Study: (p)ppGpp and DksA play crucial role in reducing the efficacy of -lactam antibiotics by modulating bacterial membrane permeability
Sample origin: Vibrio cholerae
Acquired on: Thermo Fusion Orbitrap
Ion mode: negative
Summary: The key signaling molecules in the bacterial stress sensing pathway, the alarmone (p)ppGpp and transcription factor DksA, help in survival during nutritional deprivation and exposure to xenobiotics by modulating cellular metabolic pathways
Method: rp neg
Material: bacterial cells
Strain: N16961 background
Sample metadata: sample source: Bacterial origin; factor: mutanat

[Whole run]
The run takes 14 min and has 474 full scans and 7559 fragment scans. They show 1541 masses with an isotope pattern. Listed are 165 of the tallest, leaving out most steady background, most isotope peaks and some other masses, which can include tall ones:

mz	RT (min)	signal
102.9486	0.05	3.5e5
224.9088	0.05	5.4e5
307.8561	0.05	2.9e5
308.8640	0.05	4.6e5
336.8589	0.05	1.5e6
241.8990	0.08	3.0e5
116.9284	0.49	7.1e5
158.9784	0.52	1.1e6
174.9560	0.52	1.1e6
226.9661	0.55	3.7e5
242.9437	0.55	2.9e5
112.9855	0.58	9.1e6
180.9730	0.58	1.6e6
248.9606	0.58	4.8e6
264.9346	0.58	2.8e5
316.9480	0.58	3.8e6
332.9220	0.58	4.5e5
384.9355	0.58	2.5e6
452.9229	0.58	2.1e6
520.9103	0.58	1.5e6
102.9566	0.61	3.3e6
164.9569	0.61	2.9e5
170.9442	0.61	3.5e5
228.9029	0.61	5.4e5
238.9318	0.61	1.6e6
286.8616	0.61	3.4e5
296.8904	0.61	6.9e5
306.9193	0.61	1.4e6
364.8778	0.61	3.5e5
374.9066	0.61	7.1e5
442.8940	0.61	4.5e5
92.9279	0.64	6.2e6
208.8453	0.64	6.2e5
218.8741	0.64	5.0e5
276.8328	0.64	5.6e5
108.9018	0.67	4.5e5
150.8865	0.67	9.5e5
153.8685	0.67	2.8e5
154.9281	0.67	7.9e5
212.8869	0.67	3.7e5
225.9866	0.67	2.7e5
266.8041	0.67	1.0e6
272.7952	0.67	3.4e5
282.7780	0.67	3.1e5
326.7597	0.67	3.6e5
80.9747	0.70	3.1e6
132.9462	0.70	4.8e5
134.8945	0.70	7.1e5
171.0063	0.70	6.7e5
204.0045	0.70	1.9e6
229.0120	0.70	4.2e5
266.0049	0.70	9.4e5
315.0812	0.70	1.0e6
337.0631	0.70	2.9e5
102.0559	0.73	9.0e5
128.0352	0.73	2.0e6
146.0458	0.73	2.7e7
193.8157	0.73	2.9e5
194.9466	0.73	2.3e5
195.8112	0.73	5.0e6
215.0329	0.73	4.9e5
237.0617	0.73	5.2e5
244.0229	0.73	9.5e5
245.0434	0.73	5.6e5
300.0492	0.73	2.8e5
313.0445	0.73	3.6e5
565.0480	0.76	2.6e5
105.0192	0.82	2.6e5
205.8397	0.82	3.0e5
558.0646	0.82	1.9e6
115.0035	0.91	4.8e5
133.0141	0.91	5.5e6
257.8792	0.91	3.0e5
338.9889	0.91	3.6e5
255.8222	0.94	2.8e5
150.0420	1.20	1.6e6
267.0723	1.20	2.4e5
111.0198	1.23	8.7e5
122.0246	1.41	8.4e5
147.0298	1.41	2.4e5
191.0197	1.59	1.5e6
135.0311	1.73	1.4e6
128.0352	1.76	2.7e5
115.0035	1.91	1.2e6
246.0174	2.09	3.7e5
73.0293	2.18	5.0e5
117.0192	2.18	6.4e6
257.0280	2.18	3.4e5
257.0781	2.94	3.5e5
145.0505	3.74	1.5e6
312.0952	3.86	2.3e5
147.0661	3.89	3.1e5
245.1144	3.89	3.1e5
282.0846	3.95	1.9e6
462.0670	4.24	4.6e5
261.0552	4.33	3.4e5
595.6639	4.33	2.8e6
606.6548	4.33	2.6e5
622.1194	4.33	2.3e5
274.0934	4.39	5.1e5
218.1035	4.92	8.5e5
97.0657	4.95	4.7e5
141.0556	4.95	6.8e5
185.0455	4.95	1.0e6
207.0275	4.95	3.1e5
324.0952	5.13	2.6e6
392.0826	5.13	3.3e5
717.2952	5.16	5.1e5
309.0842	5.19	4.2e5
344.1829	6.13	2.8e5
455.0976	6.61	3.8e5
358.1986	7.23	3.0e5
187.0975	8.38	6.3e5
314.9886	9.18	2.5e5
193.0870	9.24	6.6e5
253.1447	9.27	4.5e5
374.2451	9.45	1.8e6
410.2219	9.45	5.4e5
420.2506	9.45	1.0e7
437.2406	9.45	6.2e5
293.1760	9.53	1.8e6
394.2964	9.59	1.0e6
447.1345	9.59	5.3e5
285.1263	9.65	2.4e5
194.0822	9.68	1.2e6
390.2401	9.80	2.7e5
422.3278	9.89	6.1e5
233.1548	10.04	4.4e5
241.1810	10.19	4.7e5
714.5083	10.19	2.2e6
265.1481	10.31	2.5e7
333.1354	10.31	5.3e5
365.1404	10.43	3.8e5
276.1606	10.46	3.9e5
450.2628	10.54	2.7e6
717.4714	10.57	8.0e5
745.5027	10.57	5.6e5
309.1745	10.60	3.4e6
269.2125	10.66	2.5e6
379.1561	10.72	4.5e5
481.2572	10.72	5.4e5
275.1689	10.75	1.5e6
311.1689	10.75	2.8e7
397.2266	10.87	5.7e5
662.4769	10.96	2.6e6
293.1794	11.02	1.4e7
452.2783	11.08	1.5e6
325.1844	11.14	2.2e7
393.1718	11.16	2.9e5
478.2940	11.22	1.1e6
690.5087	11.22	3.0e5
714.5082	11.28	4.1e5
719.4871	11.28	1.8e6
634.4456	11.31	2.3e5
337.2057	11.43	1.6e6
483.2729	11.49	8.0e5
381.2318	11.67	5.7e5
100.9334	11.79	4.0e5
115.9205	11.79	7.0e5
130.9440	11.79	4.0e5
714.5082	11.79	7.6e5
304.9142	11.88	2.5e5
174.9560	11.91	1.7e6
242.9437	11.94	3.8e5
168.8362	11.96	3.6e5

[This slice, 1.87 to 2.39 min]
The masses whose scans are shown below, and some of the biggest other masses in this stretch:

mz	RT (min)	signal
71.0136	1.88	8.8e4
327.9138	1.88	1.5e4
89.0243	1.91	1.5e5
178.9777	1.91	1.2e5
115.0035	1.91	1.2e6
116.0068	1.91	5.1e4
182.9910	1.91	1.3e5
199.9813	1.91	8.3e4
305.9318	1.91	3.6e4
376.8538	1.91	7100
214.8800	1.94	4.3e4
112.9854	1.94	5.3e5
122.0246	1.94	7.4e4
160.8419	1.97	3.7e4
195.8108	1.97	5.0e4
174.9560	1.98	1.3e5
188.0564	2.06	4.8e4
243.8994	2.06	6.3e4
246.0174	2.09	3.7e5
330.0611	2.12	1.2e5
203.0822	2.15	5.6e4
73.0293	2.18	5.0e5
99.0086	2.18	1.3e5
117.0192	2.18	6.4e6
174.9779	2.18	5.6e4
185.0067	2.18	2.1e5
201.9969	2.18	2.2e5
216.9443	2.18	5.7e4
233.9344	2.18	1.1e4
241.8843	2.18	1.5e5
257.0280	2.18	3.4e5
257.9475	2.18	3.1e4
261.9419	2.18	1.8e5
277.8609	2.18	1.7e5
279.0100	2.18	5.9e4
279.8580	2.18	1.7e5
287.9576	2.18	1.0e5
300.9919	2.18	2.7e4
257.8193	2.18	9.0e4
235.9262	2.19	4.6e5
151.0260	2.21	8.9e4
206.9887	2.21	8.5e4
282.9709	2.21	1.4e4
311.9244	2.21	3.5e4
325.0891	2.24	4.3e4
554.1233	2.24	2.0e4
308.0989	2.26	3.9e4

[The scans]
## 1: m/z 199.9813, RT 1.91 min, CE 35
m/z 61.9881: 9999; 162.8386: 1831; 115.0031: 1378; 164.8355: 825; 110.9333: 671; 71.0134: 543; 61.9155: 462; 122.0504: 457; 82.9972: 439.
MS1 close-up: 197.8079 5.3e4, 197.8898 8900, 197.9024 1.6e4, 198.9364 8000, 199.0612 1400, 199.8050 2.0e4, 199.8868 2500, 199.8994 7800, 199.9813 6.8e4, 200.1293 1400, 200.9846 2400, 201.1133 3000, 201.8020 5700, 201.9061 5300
No confident formula. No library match.

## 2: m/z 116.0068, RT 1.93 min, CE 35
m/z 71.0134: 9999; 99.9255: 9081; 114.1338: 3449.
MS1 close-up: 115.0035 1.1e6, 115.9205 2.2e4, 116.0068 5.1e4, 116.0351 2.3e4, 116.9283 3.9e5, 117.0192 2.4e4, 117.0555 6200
Tentative composition C4H3O4-. What was isolated is the M+1 isotope of that ion.

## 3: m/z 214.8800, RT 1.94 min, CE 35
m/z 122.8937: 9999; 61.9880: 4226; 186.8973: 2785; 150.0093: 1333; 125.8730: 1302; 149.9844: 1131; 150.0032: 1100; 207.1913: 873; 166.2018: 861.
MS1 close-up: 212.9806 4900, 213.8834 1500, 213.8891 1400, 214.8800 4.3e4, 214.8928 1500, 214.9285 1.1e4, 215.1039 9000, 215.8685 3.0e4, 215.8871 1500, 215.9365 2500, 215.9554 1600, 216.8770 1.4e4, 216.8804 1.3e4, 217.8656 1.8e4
Likely inorganic or metal-containing ion. A better scan would help confirm this.

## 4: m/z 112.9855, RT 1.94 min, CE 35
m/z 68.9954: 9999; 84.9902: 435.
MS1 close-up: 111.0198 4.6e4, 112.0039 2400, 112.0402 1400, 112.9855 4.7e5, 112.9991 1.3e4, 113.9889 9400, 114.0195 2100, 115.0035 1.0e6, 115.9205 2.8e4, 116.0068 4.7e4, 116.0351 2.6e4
Likely Trifluoroacetic acid, O=C(O)C(F)(F)F (C2HF3O2, [M-H]-). Likely class: Carboxylic acids and derivatives.
Fragment ions: 68.9954 = CF3- (loss of CO2) | 84.9902 = CF3O- (loss of CO)
Structure candidates for C2HF3O2 [M-H]-, most likely first: Trifluoroacetic acid, O=C(O)C(F)(F)F, p=0.81 | none of these, p=0.19

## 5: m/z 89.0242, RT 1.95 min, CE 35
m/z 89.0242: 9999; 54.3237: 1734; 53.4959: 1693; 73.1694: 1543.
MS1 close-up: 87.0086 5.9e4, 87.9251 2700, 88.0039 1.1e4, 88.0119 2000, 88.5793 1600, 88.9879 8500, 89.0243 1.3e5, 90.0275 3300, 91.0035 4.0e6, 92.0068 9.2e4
Composition C3H5O3-; not identified further. A better scan would help confirm this.

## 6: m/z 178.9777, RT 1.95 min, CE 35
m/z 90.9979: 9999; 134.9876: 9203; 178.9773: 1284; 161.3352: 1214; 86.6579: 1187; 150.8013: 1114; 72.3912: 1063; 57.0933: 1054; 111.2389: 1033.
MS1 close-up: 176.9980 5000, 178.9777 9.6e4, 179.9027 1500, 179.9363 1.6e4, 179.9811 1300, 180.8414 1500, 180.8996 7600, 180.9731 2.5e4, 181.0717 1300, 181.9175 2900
Likely inorganic or metal-containing ion. A better scan would help confirm this.

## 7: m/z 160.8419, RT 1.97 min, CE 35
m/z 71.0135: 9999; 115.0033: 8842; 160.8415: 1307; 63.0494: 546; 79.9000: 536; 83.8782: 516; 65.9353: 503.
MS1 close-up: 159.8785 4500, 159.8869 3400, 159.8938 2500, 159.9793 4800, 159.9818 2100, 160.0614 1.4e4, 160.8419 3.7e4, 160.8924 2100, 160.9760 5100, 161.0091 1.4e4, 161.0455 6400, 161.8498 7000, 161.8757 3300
No confident formula. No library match.

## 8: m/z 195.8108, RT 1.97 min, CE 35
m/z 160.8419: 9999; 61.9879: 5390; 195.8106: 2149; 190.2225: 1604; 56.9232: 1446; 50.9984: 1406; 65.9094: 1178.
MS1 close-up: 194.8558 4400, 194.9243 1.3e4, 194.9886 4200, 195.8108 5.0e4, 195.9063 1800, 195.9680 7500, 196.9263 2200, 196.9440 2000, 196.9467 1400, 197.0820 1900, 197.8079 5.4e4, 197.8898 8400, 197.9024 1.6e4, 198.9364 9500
Likely inorganic or metal-containing ion. A better scan would help confirm this.

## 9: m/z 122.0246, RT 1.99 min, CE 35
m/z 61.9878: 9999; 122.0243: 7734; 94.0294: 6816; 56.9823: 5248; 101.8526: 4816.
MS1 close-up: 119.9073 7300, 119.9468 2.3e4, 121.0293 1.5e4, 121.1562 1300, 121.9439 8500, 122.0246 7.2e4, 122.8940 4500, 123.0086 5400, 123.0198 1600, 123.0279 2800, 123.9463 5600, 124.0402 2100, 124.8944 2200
Likely inorganic or metal-containing ion.

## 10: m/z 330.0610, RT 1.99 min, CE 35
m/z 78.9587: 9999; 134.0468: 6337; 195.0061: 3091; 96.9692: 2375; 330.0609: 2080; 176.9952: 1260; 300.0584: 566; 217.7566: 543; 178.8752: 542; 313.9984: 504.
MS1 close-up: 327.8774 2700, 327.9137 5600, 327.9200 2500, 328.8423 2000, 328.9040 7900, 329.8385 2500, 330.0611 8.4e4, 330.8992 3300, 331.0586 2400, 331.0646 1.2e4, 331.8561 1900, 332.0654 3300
Putatively Deoxyadenosine monophosphate (C10H14N5O6P, [M-H]-): c1(N)ncnc2c1ncn2C1CC(O)C(COP(=O)(O)O)O1.
Fragment ions: 78.9587 = O3P- metaphosphate | 96.9692 = H2O4P- dihydrogen phosphate | 134.0468 = C5H4N5- deprotonated adenine | 176.9952 = C5H6O5P- (loss of C5H7N5O) | 195.0061 = C5H8O6P- (loss of C5H5N5) | 330.0609 = precursor

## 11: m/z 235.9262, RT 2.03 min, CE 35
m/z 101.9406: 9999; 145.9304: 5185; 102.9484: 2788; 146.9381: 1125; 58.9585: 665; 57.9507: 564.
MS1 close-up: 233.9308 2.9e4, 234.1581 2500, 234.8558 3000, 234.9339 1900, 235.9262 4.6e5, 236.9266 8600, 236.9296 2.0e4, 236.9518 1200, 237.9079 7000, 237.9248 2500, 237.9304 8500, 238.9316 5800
Likely inorganic or metal-containing ion.

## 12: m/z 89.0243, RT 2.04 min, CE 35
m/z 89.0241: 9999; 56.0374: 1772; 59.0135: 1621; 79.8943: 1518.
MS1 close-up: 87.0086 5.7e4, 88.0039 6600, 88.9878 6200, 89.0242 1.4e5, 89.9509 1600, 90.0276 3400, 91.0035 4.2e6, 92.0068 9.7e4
Composition C3H5O3-; not identified further. A better scan would help confirm this.

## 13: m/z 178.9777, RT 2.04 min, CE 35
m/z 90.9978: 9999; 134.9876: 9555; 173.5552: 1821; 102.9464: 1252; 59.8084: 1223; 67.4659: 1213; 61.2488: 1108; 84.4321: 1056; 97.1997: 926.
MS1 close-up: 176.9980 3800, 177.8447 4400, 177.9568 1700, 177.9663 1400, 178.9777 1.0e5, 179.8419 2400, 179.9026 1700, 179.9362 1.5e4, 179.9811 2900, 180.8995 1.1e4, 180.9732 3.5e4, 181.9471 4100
Likely inorganic or metal-containing ion. A better scan would help confirm this.

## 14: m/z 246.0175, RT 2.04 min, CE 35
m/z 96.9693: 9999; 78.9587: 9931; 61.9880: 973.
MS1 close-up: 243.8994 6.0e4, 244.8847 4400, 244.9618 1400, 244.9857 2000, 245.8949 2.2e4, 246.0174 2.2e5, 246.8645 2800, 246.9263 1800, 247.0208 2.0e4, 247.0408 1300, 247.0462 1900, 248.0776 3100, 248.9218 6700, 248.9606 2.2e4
Likely Pyridoxal 5'-phosphate, Cc1ncc(COP(=O)(O)O)c(C=O)c1O (C8H10NO6P, [M-H]-).
Fragment ions: 78.9587 = O3P- metaphosphate | 96.9693 = H2O4P- dihydrogen phosphate
Structure candidates for C8H10NO6P [M-H]-, most likely first: Pyridoxal 5'-phosphate, Cc1ncc(COP(=O)(O)O)c(C=O)c1O, p=0.78 | 2-(4-nitrophenyl)ethyl dihydrogen phosphate, O=[N+]([O-])c1ccc(CCOP(=O)(O)O)cc1, p=0.07 | none of these, p=0.15

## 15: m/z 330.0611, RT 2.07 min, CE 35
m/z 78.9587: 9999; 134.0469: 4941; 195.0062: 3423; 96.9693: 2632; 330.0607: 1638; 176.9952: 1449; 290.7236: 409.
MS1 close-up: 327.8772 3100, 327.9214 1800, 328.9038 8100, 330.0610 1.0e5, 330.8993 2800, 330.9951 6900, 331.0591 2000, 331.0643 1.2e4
[M-H]- of Deoxyadenosine monophosphate (C10H14N5O6P); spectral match. Nc1ncnc2c1ncn2C1CC(O)C(COP(=O)(O)O)O1.
Fragment ions: 78.9587 = O3P- metaphosphate | 96.9693 = H2O4P- dihydrogen phosphate | 134.0469 = C5H4N5- deprotonated adenine | 176.9952 = C5H6O5P- (loss of C5H7N5O) | 195.0062 = C5H8O6P- (loss of C5H5N5) | 330.0607 = precursor

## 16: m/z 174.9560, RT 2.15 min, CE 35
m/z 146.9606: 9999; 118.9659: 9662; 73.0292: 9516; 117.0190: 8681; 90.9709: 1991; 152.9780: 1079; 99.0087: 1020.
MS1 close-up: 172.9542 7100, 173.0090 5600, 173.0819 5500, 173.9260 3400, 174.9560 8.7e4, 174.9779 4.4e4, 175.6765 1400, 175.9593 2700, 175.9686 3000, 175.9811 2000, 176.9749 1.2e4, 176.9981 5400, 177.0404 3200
Reads as calcium adduct ion (CaC3H3O6-).

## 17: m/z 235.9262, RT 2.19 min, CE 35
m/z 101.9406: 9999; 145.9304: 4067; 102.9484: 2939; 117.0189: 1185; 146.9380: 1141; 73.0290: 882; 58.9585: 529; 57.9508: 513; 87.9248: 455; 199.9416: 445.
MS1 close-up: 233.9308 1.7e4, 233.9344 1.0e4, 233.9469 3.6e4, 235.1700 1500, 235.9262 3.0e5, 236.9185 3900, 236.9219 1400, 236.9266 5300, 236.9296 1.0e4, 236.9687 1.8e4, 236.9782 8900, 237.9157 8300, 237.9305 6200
Likely inorganic or metal-containing ion.

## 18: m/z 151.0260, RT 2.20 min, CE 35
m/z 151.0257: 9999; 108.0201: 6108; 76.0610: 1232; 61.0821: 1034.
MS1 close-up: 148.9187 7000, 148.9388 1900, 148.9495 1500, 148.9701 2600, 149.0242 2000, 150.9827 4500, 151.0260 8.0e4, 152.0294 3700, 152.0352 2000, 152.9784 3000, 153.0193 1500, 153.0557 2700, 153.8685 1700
Tentative composition C5H3N4O2-.
Fragment ions: 108.0201 = C4H2N3O- (loss of HNCO) | 151.0257 = precursor

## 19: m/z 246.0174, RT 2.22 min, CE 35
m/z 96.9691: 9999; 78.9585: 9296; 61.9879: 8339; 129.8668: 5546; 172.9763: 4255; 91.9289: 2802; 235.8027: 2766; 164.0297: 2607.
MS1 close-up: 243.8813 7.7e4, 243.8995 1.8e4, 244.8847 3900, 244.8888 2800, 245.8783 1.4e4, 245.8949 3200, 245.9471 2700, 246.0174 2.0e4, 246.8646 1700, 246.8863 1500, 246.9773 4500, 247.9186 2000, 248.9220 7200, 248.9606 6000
Tentative composition C8H9NO6P-. A better scan would help confirm this.
Fragment ions: 78.9585 = O3P- (loss of C8H9NO3) | 96.9691 = H2O4P- (loss of C8H7NO2)

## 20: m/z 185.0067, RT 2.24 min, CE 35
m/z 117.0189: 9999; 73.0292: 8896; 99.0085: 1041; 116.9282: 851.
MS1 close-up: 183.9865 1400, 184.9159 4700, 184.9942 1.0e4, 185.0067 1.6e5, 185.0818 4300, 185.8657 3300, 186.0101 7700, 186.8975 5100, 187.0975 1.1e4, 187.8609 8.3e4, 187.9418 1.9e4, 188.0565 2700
Likely Succinic acid, O=C(O)CCC(=O)O (C4H6O4, [M-H+HCOONa]-). This ion alone may not settle the call.
Fragment ions: 73.0292 = C3H5O2- (loss of C2HNaO4) | 99.0085 = C4H3O3- (loss of CH3NaO3) | 117.0189 = C4H5O4- (loss of CHNaO2)

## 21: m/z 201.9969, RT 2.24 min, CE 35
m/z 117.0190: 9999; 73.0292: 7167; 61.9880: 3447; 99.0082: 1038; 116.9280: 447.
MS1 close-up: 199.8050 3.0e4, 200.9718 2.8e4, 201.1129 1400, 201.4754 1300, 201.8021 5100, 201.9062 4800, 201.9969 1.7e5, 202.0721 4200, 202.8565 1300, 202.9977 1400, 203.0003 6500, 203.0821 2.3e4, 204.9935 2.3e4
No confident formula. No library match.

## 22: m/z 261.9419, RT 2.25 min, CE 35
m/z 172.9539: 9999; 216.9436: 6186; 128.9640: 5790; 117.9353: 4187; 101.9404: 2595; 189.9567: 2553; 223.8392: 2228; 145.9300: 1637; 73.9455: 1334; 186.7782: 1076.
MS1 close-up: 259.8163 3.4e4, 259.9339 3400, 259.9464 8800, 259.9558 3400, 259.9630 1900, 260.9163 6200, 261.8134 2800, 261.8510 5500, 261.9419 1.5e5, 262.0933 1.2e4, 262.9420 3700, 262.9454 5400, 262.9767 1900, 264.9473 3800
Likely inorganic or metal-containing ion.

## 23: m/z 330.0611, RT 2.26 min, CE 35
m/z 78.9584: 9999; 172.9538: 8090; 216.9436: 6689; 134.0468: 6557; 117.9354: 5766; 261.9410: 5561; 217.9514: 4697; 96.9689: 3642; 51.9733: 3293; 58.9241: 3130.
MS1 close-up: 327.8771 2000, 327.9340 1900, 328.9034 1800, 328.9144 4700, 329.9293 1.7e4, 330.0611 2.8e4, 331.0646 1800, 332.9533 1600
Tentatively Deoxyadenosine monophosphate, Nc1ncnc2c1ncn2C1CC(O)C(COP(=O)(O)O)O1 (C10H14N5O6P, [M-H]-). Much of the strong signal is not assigned to this ion.

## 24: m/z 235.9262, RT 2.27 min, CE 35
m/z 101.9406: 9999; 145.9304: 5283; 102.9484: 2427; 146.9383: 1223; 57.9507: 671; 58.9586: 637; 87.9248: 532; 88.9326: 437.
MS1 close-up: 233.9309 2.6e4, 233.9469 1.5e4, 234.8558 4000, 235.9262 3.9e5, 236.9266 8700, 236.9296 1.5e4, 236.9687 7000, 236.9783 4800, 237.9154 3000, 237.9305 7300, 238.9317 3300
Likely inorganic or metal-containing ion.

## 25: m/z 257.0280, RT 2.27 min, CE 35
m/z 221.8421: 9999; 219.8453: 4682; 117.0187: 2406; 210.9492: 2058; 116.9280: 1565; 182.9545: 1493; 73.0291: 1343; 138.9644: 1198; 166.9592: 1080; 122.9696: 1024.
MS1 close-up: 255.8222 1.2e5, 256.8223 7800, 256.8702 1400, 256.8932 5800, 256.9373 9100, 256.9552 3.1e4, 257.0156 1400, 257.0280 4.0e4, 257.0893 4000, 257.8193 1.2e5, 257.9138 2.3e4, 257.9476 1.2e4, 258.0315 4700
Elutes with scan 20, and the two masses fit one molecule, C4H6O4, as [M-H+HCOONa]- there and [2M+Na-2H]- here. From this scan alone: Likely inorganic or metal-containing ion. The spectrum may be mixed.

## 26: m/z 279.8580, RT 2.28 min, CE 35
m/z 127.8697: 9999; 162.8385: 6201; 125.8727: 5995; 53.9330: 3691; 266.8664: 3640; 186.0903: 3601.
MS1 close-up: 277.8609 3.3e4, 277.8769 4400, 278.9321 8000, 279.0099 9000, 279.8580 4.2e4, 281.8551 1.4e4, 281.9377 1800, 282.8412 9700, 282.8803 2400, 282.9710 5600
Likely inorganic or metal-containing ion.

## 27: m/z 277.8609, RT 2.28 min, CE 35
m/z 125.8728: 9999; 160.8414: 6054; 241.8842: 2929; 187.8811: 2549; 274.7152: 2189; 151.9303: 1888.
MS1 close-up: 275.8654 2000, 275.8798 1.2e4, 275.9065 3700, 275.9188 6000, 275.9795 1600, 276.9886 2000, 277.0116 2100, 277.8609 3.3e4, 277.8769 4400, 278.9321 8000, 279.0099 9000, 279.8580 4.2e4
Likely inorganic or metal-containing ion.

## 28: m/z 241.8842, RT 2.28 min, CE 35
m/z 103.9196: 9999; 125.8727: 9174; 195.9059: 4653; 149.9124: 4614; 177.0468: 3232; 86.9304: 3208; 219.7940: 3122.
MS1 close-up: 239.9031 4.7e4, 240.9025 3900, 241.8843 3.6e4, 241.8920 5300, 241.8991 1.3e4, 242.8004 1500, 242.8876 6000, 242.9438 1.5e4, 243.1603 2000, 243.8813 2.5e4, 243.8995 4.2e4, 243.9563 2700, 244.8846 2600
Likely inorganic or metal-containing ion.

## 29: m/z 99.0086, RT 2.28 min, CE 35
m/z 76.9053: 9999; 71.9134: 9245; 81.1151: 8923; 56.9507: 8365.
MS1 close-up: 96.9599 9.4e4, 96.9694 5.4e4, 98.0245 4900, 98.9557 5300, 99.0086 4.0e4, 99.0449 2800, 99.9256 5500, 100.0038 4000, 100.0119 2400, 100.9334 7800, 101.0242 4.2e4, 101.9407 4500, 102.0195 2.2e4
Comes out with scan 20, which has this ion among its fragments, so it may be a piece formed before the scan. Going by this scan only: Likely inorganic or metal-containing ion.

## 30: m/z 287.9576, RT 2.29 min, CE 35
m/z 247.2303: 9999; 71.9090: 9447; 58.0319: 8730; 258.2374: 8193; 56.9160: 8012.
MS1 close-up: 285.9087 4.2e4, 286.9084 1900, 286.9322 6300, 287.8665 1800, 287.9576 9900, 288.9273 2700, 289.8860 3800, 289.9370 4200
Likely inorganic or metal-containing ion. A better scan would help confirm this.

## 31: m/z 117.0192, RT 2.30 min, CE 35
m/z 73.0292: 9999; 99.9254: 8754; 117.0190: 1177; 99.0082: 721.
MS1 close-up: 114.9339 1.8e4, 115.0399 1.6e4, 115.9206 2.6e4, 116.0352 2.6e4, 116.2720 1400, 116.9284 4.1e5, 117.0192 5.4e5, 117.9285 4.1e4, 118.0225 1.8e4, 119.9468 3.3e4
Appears at about the same time as scan 20, and the two masses fit one molecule, C4H6O4, as [M-H+HCOONa]- there and [M-H]- here. Likely Succinic acid, O=C(O)CCC(=O)O (C4H6O4, [M-H]-).
Fragment ions: 73.0292 = C3H5O2- (loss of CO2) | 99.0082 = C4H3O3- (loss of H2O) | 117.0190 = precursor
Structure candidates for C4H6O4 [M-H]-, most likely first: Succinic acid, O=C(O)CCC(=O)O, p=0.75 | none of these, p=0.25

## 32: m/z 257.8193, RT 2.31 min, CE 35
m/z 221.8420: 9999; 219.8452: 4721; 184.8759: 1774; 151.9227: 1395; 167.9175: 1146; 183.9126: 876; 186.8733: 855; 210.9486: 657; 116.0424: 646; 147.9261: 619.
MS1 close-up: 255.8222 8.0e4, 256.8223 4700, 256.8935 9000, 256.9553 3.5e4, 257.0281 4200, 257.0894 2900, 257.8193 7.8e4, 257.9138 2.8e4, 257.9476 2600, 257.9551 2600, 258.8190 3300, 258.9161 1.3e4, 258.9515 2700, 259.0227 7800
Likely inorganic or metal-containing ion.

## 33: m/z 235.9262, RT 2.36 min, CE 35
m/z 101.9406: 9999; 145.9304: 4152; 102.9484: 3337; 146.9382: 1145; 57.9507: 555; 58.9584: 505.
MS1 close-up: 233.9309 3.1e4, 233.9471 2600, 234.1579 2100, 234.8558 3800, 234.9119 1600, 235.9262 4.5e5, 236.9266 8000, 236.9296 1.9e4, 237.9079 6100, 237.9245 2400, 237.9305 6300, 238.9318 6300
Likely inorganic or metal-containing ion.

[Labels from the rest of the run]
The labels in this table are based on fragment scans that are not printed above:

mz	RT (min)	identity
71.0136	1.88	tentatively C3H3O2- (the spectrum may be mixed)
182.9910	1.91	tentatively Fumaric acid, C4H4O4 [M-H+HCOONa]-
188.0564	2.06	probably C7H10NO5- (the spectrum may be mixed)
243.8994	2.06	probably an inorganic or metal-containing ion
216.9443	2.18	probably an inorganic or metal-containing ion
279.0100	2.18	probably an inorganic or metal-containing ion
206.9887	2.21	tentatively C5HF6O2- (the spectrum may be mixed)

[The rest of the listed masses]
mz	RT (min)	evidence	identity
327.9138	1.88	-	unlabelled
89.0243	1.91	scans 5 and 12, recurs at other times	probably C3H5O3- (perhaps background, or a peak's tail)
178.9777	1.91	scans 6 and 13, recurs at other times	probably an inorganic or metal-containing ion (perhaps background, or a peak's tail)
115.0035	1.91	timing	probably [M-H]- of the molecule that gives 182.9910 (tentatively Fumaric acid)
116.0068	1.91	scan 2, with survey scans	probably an isotope peak of 115.0035
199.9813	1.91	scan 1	unlabelled
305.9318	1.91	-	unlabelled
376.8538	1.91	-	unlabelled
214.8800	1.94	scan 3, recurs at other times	probably an inorganic or metal-containing ion (perhaps background, or a peak's tail)
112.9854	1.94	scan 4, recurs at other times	likely Trifluoroacetic acid, C2HF3O2 [M-H]-, usually a lab contaminant (perhaps background, or a peak's tail)
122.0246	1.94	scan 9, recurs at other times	probably an inorganic or metal-containing ion (perhaps background, or a peak's tail)
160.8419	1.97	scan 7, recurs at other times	unlabelled (perhaps background, or a peak's tail)
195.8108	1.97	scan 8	probably an inorganic or metal-containing ion
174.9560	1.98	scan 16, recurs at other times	probably a calcium adduct ion (perhaps background, or a peak's tail)
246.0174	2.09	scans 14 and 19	likely Pyridoxal 5'-phosphate, C8H10NO6P [M-H]-
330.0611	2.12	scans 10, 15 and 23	putatively Deoxyadenosine monophosphate, C10H14N5O6P [M-H]-
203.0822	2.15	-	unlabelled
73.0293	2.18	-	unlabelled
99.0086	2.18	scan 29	probably an inorganic or metal-containing ion
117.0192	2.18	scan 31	likely Succinic acid, C4H6O4 [M-H]-
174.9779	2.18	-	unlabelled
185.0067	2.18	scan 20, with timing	probably [M-H+HCOONa]- of the molecule that gives 117.0192 (likely Succinic acid)
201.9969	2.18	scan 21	unlabelled
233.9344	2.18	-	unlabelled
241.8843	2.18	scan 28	probably an inorganic or metal-containing ion
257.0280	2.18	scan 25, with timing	probably [2M+Na-2H]- of the molecule that gives 117.0192 (likely Succinic acid)
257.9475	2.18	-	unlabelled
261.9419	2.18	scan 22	probably an inorganic or metal-containing ion
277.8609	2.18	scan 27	probably an inorganic or metal-containing ion
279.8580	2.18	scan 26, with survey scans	probably an isotope peak of 277.8609
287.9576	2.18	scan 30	probably an inorganic or metal-containing ion
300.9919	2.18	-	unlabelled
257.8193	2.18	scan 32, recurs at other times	probably an inorganic or metal-containing ion (perhaps background, or a peak's tail)
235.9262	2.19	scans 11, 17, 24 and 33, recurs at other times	probably an inorganic or metal-containing ion (perhaps background, or a peak's tail)
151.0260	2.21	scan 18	tentatively C5H3N4O2-
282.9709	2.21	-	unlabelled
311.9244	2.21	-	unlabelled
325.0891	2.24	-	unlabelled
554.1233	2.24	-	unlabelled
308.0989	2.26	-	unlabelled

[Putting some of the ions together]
- At 1.91 min, 2 masses probably come from one molecule, tentatively Fumaric acid (C4H4O4): 182.9910 [M-H+HCOONa]- and 115.0035 [M-H]-.
- At 2.18 min, 3 masses probably come from one molecule, likely Succinic acid (C4H6O4): 117.0192 [M-H]-, 185.0067 [M-H+HCOONa]- and 257.0280 [2M+Na-2H]-.